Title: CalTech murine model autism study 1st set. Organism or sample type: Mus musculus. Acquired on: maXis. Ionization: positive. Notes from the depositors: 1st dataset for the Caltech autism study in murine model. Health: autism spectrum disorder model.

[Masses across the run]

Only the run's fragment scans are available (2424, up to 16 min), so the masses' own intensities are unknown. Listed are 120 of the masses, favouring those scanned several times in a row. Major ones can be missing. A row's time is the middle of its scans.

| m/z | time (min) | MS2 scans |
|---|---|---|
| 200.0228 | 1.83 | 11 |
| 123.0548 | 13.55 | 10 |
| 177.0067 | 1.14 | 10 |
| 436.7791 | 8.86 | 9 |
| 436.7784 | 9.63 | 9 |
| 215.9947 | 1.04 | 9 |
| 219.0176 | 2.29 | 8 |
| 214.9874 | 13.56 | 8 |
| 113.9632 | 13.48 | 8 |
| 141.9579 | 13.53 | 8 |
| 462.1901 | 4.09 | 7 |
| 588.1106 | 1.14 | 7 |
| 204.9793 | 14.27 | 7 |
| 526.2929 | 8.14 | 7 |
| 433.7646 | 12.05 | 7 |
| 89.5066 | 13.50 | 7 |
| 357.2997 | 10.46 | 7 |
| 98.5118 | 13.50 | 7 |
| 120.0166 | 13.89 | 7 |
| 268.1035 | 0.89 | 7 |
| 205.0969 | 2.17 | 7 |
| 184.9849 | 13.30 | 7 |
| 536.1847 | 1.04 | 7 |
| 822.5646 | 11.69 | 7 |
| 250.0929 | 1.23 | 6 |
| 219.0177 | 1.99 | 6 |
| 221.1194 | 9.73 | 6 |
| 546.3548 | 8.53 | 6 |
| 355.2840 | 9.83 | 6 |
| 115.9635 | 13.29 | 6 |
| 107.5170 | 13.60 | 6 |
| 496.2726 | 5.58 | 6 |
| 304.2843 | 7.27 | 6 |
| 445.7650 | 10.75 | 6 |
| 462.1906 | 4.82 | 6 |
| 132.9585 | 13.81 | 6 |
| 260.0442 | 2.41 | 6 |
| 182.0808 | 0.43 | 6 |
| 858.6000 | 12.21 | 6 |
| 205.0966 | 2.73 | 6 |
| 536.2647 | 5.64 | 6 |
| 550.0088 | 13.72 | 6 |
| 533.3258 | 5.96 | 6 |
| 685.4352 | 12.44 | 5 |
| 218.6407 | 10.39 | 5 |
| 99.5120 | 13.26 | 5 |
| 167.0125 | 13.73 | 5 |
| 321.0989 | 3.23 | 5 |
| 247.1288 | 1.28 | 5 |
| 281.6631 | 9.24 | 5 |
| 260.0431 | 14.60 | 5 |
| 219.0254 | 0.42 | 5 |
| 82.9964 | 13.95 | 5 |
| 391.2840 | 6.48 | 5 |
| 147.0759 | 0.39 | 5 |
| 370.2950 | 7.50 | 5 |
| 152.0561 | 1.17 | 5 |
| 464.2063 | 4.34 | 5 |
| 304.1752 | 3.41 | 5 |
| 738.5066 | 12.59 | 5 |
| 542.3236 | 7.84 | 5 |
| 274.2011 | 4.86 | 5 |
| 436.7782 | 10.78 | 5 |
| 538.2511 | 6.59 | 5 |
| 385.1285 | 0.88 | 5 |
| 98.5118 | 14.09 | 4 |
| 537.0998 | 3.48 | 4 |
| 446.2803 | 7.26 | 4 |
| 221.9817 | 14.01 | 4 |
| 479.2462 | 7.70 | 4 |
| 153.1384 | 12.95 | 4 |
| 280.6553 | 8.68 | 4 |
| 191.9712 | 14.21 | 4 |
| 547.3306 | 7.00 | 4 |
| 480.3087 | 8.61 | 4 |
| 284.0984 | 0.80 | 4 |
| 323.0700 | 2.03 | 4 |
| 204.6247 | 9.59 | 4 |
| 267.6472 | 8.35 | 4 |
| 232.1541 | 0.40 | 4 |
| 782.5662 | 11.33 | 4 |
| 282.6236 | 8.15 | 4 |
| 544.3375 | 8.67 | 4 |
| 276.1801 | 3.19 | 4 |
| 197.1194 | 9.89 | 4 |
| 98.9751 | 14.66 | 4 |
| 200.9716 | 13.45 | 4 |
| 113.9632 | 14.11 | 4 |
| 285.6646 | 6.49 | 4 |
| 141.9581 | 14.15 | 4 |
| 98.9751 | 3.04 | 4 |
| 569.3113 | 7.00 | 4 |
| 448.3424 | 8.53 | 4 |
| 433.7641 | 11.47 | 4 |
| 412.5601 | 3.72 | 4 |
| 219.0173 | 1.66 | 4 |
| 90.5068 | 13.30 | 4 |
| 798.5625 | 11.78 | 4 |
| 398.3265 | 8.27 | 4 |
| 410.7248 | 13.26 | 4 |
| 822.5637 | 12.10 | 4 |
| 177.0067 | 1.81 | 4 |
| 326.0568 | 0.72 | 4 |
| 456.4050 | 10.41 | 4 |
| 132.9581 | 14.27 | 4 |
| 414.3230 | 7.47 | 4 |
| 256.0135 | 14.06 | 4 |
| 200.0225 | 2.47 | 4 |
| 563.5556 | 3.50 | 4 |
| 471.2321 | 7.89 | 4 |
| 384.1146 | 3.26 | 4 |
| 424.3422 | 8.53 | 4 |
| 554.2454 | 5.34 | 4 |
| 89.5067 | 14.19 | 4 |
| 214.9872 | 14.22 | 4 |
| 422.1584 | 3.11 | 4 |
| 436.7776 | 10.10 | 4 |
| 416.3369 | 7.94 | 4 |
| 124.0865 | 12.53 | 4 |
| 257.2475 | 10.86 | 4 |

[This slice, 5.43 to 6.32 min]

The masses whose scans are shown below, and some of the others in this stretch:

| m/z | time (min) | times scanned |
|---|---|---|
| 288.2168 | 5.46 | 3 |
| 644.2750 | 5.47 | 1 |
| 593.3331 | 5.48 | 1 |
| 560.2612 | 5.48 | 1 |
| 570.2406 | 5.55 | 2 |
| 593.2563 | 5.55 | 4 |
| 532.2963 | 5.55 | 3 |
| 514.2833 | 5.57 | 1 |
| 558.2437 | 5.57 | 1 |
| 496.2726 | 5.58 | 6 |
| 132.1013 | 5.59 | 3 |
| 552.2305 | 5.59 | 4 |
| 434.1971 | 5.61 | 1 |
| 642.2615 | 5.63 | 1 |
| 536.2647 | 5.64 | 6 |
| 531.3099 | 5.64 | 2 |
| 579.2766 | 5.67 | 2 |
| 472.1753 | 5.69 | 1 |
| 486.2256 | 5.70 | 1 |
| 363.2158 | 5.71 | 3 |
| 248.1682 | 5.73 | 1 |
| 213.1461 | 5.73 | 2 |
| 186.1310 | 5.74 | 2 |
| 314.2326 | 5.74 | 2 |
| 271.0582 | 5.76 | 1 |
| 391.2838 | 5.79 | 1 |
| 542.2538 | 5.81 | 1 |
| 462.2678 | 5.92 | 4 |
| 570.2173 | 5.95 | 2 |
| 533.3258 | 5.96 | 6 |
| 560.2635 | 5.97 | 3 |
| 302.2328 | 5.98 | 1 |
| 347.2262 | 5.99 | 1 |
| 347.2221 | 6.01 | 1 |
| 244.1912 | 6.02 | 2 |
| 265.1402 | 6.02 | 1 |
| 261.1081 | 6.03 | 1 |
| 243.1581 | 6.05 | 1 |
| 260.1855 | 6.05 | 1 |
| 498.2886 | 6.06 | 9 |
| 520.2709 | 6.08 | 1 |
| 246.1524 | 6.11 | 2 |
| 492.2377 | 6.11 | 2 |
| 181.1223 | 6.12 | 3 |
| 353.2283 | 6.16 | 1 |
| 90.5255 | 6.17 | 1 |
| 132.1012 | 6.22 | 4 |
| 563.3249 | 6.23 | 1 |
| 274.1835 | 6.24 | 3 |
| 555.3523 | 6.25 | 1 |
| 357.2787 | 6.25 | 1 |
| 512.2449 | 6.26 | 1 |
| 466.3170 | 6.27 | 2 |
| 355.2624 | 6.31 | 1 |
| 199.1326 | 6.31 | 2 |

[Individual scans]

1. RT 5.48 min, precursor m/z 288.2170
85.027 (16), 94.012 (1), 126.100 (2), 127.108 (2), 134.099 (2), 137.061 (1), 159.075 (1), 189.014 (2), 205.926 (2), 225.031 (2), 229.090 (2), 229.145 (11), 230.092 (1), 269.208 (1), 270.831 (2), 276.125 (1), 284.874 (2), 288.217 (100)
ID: Ion formula C15H30NO4+; adduct and structure open.

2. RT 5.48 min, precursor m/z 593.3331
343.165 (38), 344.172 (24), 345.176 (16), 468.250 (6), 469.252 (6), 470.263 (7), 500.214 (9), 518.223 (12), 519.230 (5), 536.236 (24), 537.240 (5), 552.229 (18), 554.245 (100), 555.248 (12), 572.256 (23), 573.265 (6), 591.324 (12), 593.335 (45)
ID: Ion C33H45N4O6+, likely [M+H]+ of C33H44N4O6; structure open. Much of the strong signal is not assigned to this ion.

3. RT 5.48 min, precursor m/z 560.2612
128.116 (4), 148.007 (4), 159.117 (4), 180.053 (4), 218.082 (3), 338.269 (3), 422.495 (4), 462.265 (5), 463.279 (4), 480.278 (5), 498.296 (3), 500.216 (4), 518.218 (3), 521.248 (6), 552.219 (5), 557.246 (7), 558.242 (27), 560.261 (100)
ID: Small ions: 159.117 C12H15+. No confident formula. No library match.

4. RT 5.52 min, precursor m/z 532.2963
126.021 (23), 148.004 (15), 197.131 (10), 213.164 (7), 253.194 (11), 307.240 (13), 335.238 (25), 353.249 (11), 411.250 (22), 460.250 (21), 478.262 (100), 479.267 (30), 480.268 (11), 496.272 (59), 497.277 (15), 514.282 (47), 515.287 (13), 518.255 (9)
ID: Tentatively CC(CC(O)C(=O)NCCS(=O)(=O)O)C1CCC2C3C(O)CC4CC(O)CCC4(C)C3CC(O)C12C or a related isomer (C26H45NO8S, [M+H]+). (p = 0.51). Likely class: Steroids and steroid derivatives.
Peak assignments:
  m/z 126.021 C2H8NO3S+
  m/z 197.131 C15H17+
  m/z 213.164 C16H21+
  m/z 253.194 C19H25+
  m/z 307.240 C23H31+
  m/z 460.250 C26H38NO4S+
  m/z 478.262 C26H40NO5S+ (loss of 3 H2O)
  m/z 496.272 C26H42NO6S+ (loss of 2 H2O)
  m/z 514.282 C26H44NO7S+ (loss of H2O)
Possible structures for C26H45NO8S [M+H]+ (probability):
  CC(CC(O)C(=O)NCCS(=O)(=O)O)C1CCC2C3C(O)CC4CC(O)CCC4(C)C3CC(O)C12C, p=31%
  CC(CC(O)C(=O)NCCS(=O)(=O)O)C1CC(O)C2C3C(O)CC4CC(O)CCC4(C)C3CCC12C, p=3%
  other, p=66%

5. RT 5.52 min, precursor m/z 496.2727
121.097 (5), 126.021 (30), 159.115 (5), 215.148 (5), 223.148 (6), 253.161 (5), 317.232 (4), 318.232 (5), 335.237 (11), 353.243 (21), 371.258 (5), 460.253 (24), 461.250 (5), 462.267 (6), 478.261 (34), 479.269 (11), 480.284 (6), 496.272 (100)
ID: Appears at about the same time as scan 4, and together they fit one molecule, C26H45NO8S, as [M+H]+ there and [M+H-2H2O]+ here. That would make the ion C26H42NO6S+.
Peak assignments:
  m/z 126.021 C2H8NO3S+
  m/z 159.115 C12H15+
  m/z 223.148 C17H19+
  m/z 253.161 C15H25OS+
  m/z 317.232 C17H33O5+
  m/z 318.232 C24H30+•
  m/z 335.237 C24H31O+
  m/z 460.253 C26H38NO4S+ (loss of 2 H2O)
  m/z 478.261 C26H40NO5S+ (loss of H2O)
  m/z 479.269 C26H41NO5S+•
  m/z 496.272 precursor

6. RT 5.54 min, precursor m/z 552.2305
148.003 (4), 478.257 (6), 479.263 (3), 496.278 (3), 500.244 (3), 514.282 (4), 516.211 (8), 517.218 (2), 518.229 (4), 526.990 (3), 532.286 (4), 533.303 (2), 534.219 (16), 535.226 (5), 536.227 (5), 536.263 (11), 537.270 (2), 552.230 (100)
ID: Neutral losses: H2O to 534.219, 2 H2O to 516.211. No confident formula. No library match.

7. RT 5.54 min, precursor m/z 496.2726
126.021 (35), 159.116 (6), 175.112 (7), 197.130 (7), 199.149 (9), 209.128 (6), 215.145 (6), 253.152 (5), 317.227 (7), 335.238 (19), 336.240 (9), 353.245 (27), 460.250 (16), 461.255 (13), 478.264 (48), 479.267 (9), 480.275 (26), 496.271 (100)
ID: Elutes with scan 4, and the two masses fit one molecule, C26H45NO8S, as [M+H]+ there and [M+H-2H2O]+ here. So this ion is probably C26H42NO6S+.
Peak assignments:
  m/z 126.021 C2H8NO3S+
  m/z 159.116 C12H15+
  m/z 175.112 C12H15O+
  m/z 199.149 C15H19+
  m/z 215.145 C12H23OS+
  m/z 353.245 C24H33O2+
  m/z 460.250 C26H38NO4S+ (loss of 2 H2O)
  m/z 461.255 C26H39NO4S+•
  m/z 496.271 precursor
Possible structures for C26H41NO6S [M+H]+ (probability):
  CC(CCC(=O)NCCS(=O)(=O)O)C1CCC2C3CCC4CC(=O)CCC4(C)C3=CC(O)C12C (in silico), p=10%
  CC(CCC(=O)NCCS(=O)(=O)O)C1CCC2C3C(=O)C=C4CC(O)CCC4(C)C3CCC12C (in silico), p=4%
  CC(CCC(=O)NCCS(=O)(=O)O)C1CCC2C3=C(C(=O)CC21C)C1(C)CCC(O)CC1CC3 (in silico), p=4%
  other, p=82%

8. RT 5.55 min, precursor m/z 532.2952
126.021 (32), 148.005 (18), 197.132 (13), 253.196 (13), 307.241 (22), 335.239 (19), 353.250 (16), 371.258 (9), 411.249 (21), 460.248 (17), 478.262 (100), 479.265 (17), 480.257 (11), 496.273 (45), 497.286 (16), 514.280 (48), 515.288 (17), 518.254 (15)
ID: Tentatively CC(CC(O)C(=O)NCCS(=O)(=O)O)C1CCC2C3C(O)CC4CC(O)CCC4(C)C3CC(O)C12C or a related isomer (C26H45NO8S, [M+H]+). (p = 0.50). Likely class: Steroids and steroid derivatives.
Peak assignments:
  m/z 126.021 C2H8NO3S+
  m/z 197.132 C15H17+
  m/z 253.196 C16H29S+
  m/z 307.241 C23H31+
  m/z 335.239 C21H35OS+
  m/z 460.248 C26H38NO4S+
  m/z 478.262 C26H40NO5S+ (loss of 3 H2O)
  m/z 496.273 C26H42NO6S+ (loss of 2 H2O)
  m/z 514.280 C26H44NO7S+ (loss of H2O)
  m/z 515.288 C26H45NO7S+•
Possible structures for C26H45NO8S [M+H]+ (probability):
  CC(CC(O)C(=O)NCCS(=O)(=O)O)C1CCC2C3C(O)CC4CC(O)CCC4(C)C3CC(O)C12C, p=31%
  CC(CC(O)C(=O)NCCS(=O)(=O)O)C1CC(O)C2C3C(O)CC4CC(O)CCC4(C)C3CCC12C, p=3%
  other, p=66%

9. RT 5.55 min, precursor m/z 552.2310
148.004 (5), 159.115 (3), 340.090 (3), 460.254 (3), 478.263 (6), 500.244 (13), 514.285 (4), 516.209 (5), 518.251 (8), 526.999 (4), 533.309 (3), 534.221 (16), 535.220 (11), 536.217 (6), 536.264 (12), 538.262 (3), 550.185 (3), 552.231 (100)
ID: Neutral losses: H2O to 534.221, 2 H2O to 516.209. No confident formula. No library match.

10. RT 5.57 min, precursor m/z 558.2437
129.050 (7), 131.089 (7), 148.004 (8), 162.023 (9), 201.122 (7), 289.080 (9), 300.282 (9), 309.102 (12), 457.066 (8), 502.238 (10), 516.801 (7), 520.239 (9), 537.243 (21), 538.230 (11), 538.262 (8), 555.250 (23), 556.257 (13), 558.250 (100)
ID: No confident formula. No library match.

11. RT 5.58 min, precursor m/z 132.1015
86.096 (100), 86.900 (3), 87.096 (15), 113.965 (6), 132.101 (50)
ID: Ion C6H14NO2+, likely [M+H]+ of C6H13NO2; structure open. (p = 1.00). Likely class: Carboxylic acids and derivatives.
Peak assignments:
  m/z 86.096 C5H12N+ (loss of CH2O2)
  m/z 132.101 precursor
Possible structures for C6H13NO2 [M+H]+ (probability):
  Leucine, CC(C)CC(N)C(=O)O, p=31%
  Isoleucine, CCC(C)C(N)C(=O)O, p=7%
  other, p=62%

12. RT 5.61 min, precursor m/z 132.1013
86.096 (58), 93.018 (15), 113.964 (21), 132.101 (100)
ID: Ion C6H14NO2+, likely [M+H]+ of C6H13NO2; structure open. (p = 0.97). Likely class: Carboxylic acids and derivatives.
Peak assignments:
  m/z 86.096 C5H12N+ (loss of CH2O2)
  m/z 132.101 precursor

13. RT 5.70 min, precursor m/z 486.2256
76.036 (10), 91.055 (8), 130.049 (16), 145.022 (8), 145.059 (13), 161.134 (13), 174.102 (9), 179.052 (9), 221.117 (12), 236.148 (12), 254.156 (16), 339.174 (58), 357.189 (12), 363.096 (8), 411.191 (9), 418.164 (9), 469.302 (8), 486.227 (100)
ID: Neutral losses: C5H8 to 418.164, C2H5NO2 to 411.191. Small ions: 130.049 C5H8NO3+, 91.055 C7H7+. No confident formula. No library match.

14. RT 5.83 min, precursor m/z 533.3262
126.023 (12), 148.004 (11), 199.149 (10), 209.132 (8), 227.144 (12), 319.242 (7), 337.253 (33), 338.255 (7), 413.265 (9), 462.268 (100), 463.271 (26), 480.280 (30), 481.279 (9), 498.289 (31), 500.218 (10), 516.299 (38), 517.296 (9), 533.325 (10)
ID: Formula C26H45NO7S, ion [M+NH4]+. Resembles Taurocholic acid (CC(CCC(=O)NCCS(=O)(=O)O)C1CCC2C3C(O)CC4CC(O)CCC4(C)C3CC(O)C12C) but not peak for peak; possibly an isomer. (Lipids and lipid-like molecules > Steroids and steroid derivatives).
Peak assignments:
  m/z 126.023 C2H8NO3S+
  m/z 199.149 C12H23S+
  m/z 227.144 C16H19O+
  m/z 462.268 C26H40NO4S+
  m/z 498.289 C26H44NO6S+ (loss of H2O + NH3)
  m/z 516.299 C26H46NO7S+ (loss of NH3)
  m/z 533.325 precursor

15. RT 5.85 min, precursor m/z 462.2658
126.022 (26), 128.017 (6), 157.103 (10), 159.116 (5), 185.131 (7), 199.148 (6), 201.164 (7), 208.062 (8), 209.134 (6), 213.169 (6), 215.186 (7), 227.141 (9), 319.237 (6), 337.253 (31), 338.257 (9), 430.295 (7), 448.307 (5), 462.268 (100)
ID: Ion formula probably C26H40NO4S+. (p = 0.57).
Peak assignments:
  m/z 126.022 C2H8NO3S+
  m/z 128.017 C5H6NOS+
  m/z 157.103 C9H17S+
  m/z 159.116 C12H15+
  m/z 185.131 C14H17+
  m/z 199.148 C15H19+
  m/z 201.164 C15H21+
  m/z 208.062 C7H14NO4S+
  m/z 209.134 C13H21S+
  m/z 227.141 C16H19O+
  m/z 430.295 C26H40NO4+ (loss of S)
  m/z 462.268 precursor

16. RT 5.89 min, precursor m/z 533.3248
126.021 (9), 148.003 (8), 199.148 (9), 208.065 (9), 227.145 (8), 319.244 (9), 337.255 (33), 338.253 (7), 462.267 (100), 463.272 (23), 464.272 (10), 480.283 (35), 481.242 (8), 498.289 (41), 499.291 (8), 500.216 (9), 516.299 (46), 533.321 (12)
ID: [M+NH4]+ of C26H45NO7S. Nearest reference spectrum Taurocholic acid, O=S(=O)(O)CCNC(=O)CCC(C)C1CCC2C3C(O)CC4CC(O)CCC4(C)C3CC(O)C12C; the fit is partial, so an isomer is as likely. Class: Lipids and lipid-like molecules > Steroids and steroid derivatives.
Peak assignments:
  m/z 126.021 C2H8NO3S+
  m/z 199.148 C15H19+
  m/z 227.145 C13H23OS+
  m/z 319.244 C21H35S+
  m/z 338.253 C16H36NO6+
  m/z 462.267 C26H40NO4S+
  m/z 498.289 C26H44NO6S+ (loss of H2O + NH3)
  m/z 516.299 C26H46NO7S+ (loss of NH3)
  m/z 533.321 precursor

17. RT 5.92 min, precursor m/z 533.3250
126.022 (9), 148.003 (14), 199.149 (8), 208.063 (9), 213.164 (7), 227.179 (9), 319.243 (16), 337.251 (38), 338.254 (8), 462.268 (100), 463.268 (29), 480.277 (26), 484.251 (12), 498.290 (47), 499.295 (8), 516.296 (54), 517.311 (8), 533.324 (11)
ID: Tentative: Taurocholic acid (C26H45NO7S, [M+NH4]+), CC(CCC(=O)NCCS(=O)(=O)O)C1CCC2C3C(O)CC4CC(O)CCC4(C)C3CC(O)C12C, or a close isomer. (Steroids and steroid derivatives).
Peak assignments:
  m/z 126.022 C2H8NO3S+
  m/z 208.063 C7H14NO4S+
  m/z 213.164 C16H21+
  m/z 227.179 C17H23+
  m/z 462.268 C26H40NO4S+
  m/z 463.268 C23H43O7S+ (loss of C3H6N2)
  m/z 480.277 C26H42NO5S+ (loss of 2 H2O + NH3)
  m/z 498.290 C26H44NO6S+ (loss of H2O + NH3)
  m/z 516.296 C26H46NO7S+ (loss of NH3)
  m/z 533.324 precursor

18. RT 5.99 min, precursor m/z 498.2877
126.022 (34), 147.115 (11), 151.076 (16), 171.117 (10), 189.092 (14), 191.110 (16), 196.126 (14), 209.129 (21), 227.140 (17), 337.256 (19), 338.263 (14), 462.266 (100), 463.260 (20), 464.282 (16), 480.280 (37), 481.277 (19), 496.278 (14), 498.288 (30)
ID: Ion formula C26H44NO6S+; adduct and structure open. (p = 0.97). Likely class: Steroids and steroid derivatives. Possibly formed in the source.
Peak assignments:
  m/z 126.022 C2H8NO3S+
  m/z 147.115 C11H15+
  m/z 151.076 C9H11O2+
  m/z 171.117 C13H15+
  m/z 189.092 C12H13O2+
  m/z 191.110 C9H19O2S+
  m/z 462.266 C26H40NO4S+ (loss of 2 H2O)
  m/z 498.288 precursor

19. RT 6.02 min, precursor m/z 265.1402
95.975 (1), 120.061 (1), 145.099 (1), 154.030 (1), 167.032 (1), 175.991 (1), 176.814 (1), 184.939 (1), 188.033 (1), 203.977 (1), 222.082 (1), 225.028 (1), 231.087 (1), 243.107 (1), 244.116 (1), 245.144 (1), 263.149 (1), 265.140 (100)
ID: Ion formula C13H22NaO4+; adduct and structure open. This ion alone may not settle the call.

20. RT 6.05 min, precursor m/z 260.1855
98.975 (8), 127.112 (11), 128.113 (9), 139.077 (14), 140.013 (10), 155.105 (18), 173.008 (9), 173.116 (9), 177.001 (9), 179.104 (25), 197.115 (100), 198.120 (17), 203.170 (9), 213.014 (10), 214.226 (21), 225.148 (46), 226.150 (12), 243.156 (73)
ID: Ion formula C13H26NO4+; adduct and structure open. Much of the strong signal is not assigned to this ion.

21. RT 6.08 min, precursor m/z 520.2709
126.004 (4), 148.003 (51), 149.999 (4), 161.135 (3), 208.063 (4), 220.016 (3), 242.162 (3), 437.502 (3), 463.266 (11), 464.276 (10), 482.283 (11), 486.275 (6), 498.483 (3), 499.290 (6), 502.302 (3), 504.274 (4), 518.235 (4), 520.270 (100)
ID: Ion formula probably C26H43NNaO6S+. This ion alone may not settle the call. (p = 0.87).
Peak assignments:
  m/z 126.004 CH4NO6+
  m/z 149.999 C5H5NNaOS+
  m/z 161.135 C9H21S+
  m/z 208.063 C7H14NO4S+
  m/z 464.276 C24H43NNaO4S+ (loss of C2O2)
  m/z 520.270 precursor

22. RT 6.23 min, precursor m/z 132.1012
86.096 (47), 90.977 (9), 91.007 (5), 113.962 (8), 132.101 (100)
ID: Ion C6H14NO2+, likely [M+H]+ of C6H13NO2; structure open. (p = 0.94). Likely class: Carboxylic acids and derivatives.
Peak assignments:
  m/z 86.096 C5H12N+ (loss of CH2O2)
  m/z 132.101 precursor

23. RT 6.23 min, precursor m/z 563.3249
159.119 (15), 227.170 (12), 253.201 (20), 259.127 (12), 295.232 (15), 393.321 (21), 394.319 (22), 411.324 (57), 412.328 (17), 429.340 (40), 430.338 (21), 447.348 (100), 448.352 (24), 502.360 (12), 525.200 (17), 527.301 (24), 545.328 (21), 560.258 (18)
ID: Ion formula C28H51O9S+; adduct and structure open. Much of the strong signal is not assigned to this ion.

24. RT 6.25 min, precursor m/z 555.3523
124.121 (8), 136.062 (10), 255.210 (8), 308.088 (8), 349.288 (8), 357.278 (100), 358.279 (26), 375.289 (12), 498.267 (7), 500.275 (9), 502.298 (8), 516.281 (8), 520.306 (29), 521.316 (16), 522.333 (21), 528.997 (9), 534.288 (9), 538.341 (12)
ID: Ion formula probably C30H51O9+.

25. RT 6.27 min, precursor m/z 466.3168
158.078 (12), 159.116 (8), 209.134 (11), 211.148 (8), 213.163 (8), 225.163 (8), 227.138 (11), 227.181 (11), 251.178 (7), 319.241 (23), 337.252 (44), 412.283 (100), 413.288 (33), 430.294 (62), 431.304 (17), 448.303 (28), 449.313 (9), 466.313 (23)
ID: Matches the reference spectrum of glycocholic acid. Formula C26H43NO6, ion [M+H]+, structure CC(CCC(=O)NCC(=O)O)C1CCC2C3C(O)CC4CC(O)CCC4(C)C3CC(O)C12C. Class: Lipids and lipid-like molecules > Steroids and steroid derivatives.
Peak assignments:
  m/z 159.116 C12H15+
  m/z 211.148 C16H19+
  m/z 213.163 C16H21+
  m/z 225.163 C17H21+
  m/z 319.241 C24H31+
  m/z 337.252 C24H33O+
  m/z 412.283 C26H38NO3+ (loss of 3 H2O)
  m/z 430.294 C26H40NO4+ (loss of 2 H2O)
  m/z 431.304 C26H41NO4+•
  m/z 448.303 C26H42NO5+ (loss of H2O)
  m/z 466.313 precursor

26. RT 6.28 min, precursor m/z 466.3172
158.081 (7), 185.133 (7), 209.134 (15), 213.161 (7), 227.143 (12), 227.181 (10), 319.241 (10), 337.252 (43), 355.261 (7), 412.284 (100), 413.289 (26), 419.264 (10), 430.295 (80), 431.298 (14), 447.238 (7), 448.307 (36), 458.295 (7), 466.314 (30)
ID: Level 3: C26H43NO6 | [M+H]+ | glycocholic acid or isomer | CC(CCC(=O)NCC(=O)O)C1CCC2C3C(O)CC4CC(O)CCC4(C)C3CC(O)C12C. (Lipids and lipid-like molecules / Steroids and steroid derivatives).
Peak assignments:
  m/z 158.081 C7H12NO3+
  m/z 185.133 C14H17+
  m/z 227.143 C16H19O+
  m/z 319.241 C24H31+
  m/z 337.252 C24H33O+
  m/z 412.284 C26H38NO3+ (loss of 3 H2O)
  m/z 430.295 C26H40NO4+ (loss of 2 H2O)
  m/z 448.307 C26H42NO5+ (loss of H2O)
  m/z 466.314 precursor

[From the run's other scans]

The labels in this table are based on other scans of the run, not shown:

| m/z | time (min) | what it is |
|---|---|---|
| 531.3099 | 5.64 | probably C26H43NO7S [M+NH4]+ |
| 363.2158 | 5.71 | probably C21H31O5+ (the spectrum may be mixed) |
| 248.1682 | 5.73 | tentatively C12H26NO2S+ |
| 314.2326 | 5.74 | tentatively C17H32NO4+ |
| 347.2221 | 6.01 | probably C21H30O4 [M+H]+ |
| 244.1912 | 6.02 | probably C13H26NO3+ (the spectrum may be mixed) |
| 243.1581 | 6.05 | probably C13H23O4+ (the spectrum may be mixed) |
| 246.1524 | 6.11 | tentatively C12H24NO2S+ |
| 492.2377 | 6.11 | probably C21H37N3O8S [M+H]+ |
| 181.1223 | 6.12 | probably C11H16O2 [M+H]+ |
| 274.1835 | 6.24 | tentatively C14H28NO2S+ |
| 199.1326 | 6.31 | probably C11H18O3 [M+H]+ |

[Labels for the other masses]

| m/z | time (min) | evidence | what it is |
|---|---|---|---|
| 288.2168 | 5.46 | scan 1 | probably C15H30NO4+ |
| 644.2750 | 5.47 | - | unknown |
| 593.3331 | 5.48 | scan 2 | probably C33H44N4O6 [M+H]+ (the spectrum may be mixed) |
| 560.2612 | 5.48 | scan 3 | unknown |
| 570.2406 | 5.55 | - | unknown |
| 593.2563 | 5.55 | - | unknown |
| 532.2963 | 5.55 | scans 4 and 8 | tentatively CC(CC(O)C(=O)NCCS(=O)(=O)O)C1CCC2C3C(O)CC4CC(O)CCC4(C)C3CC(O)C12C or an isomer, C26H45NO8S [M+H]+ |
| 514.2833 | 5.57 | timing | probably [M+H-H2O]+ of the molecule that gives 532.2963 (C26H45NO8S) |
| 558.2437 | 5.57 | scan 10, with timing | probably [M+2Na-H]+ of the molecule that gives 531.3099 (C26H43NO7S) |
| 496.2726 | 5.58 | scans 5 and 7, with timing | probably [M+H-2H2O]+ of the molecule that gives 532.2963 (C26H45NO8S) |
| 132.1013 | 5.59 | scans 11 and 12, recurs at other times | probably C6H13NO2 [M+H]+ (perhaps background, or a peak's tail) |
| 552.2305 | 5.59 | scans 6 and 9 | unknown |
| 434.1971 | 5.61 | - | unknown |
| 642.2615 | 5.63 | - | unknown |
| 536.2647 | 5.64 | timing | probably [M+Na]+ of the molecule that gives 531.3099 (C26H43NO7S) |
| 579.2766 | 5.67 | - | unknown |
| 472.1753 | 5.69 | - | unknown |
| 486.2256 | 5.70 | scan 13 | unknown |
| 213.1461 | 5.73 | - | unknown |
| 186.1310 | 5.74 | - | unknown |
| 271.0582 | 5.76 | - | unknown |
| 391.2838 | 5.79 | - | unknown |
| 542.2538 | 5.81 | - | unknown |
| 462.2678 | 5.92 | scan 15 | tentatively C26H40NO4S+ |
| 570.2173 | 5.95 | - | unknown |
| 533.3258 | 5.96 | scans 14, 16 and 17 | tentatively Taurocholic acid or an isomer, C26H45NO7S [M+NH4]+ |
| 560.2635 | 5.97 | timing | probably [M+2Na-H]+ of the molecule that gives 533.3258 (tentatively Taurocholic acid or an isomer) |
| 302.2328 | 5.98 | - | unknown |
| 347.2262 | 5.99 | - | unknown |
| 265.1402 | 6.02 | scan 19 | probably C13H22NaO4+ |
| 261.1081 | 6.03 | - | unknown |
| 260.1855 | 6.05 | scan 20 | probably C13H26NO4+ (the spectrum may be mixed) |
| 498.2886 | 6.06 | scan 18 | C26H44NO6S+ |
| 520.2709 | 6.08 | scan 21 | tentatively C26H43NNaO6S+ |
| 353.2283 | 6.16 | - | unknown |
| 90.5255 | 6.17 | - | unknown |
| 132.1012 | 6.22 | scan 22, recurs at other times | probably C6H13NO2 [M+H]+ (perhaps background, or a peak's tail) |
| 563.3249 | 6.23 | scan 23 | probably C28H51O9S+ (the spectrum may be mixed) |
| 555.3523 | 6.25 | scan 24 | tentatively C30H51O9+ |
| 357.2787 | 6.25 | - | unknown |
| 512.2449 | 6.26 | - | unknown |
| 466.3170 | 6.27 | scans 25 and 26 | putatively glycocholic acid, C26H43NO6 [M+H]+ |
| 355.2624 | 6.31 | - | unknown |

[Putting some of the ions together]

- At 5.55 min, 3 masses probably come from one molecule, tentatively CC(CC(O)C(=O)NCCS(=O)(=O)O)C1CCC2C3C(O)CC4CC(O)CCC4(C)C3CC(O)C12C or an isomer (C26H45NO8S): 532.2963 [M+H]+, 514.2833 [M+H-H2O]+ and 496.2726 [M+H-2H2O]+.
- At 5.64 min, 3 masses probably come from one molecule, C26H43NO7S: 531.3099 [M+NH4]+, 536.2647 [M+Na]+ and 558.2437 [M+2Na-H]+.
- At 5.96 min, 2 masses probably come from one molecule, tentatively Taurocholic acid or an isomer (C26H45NO7S): 533.3258 [M+NH4]+ and 560.2635 [M+2Na-H]+.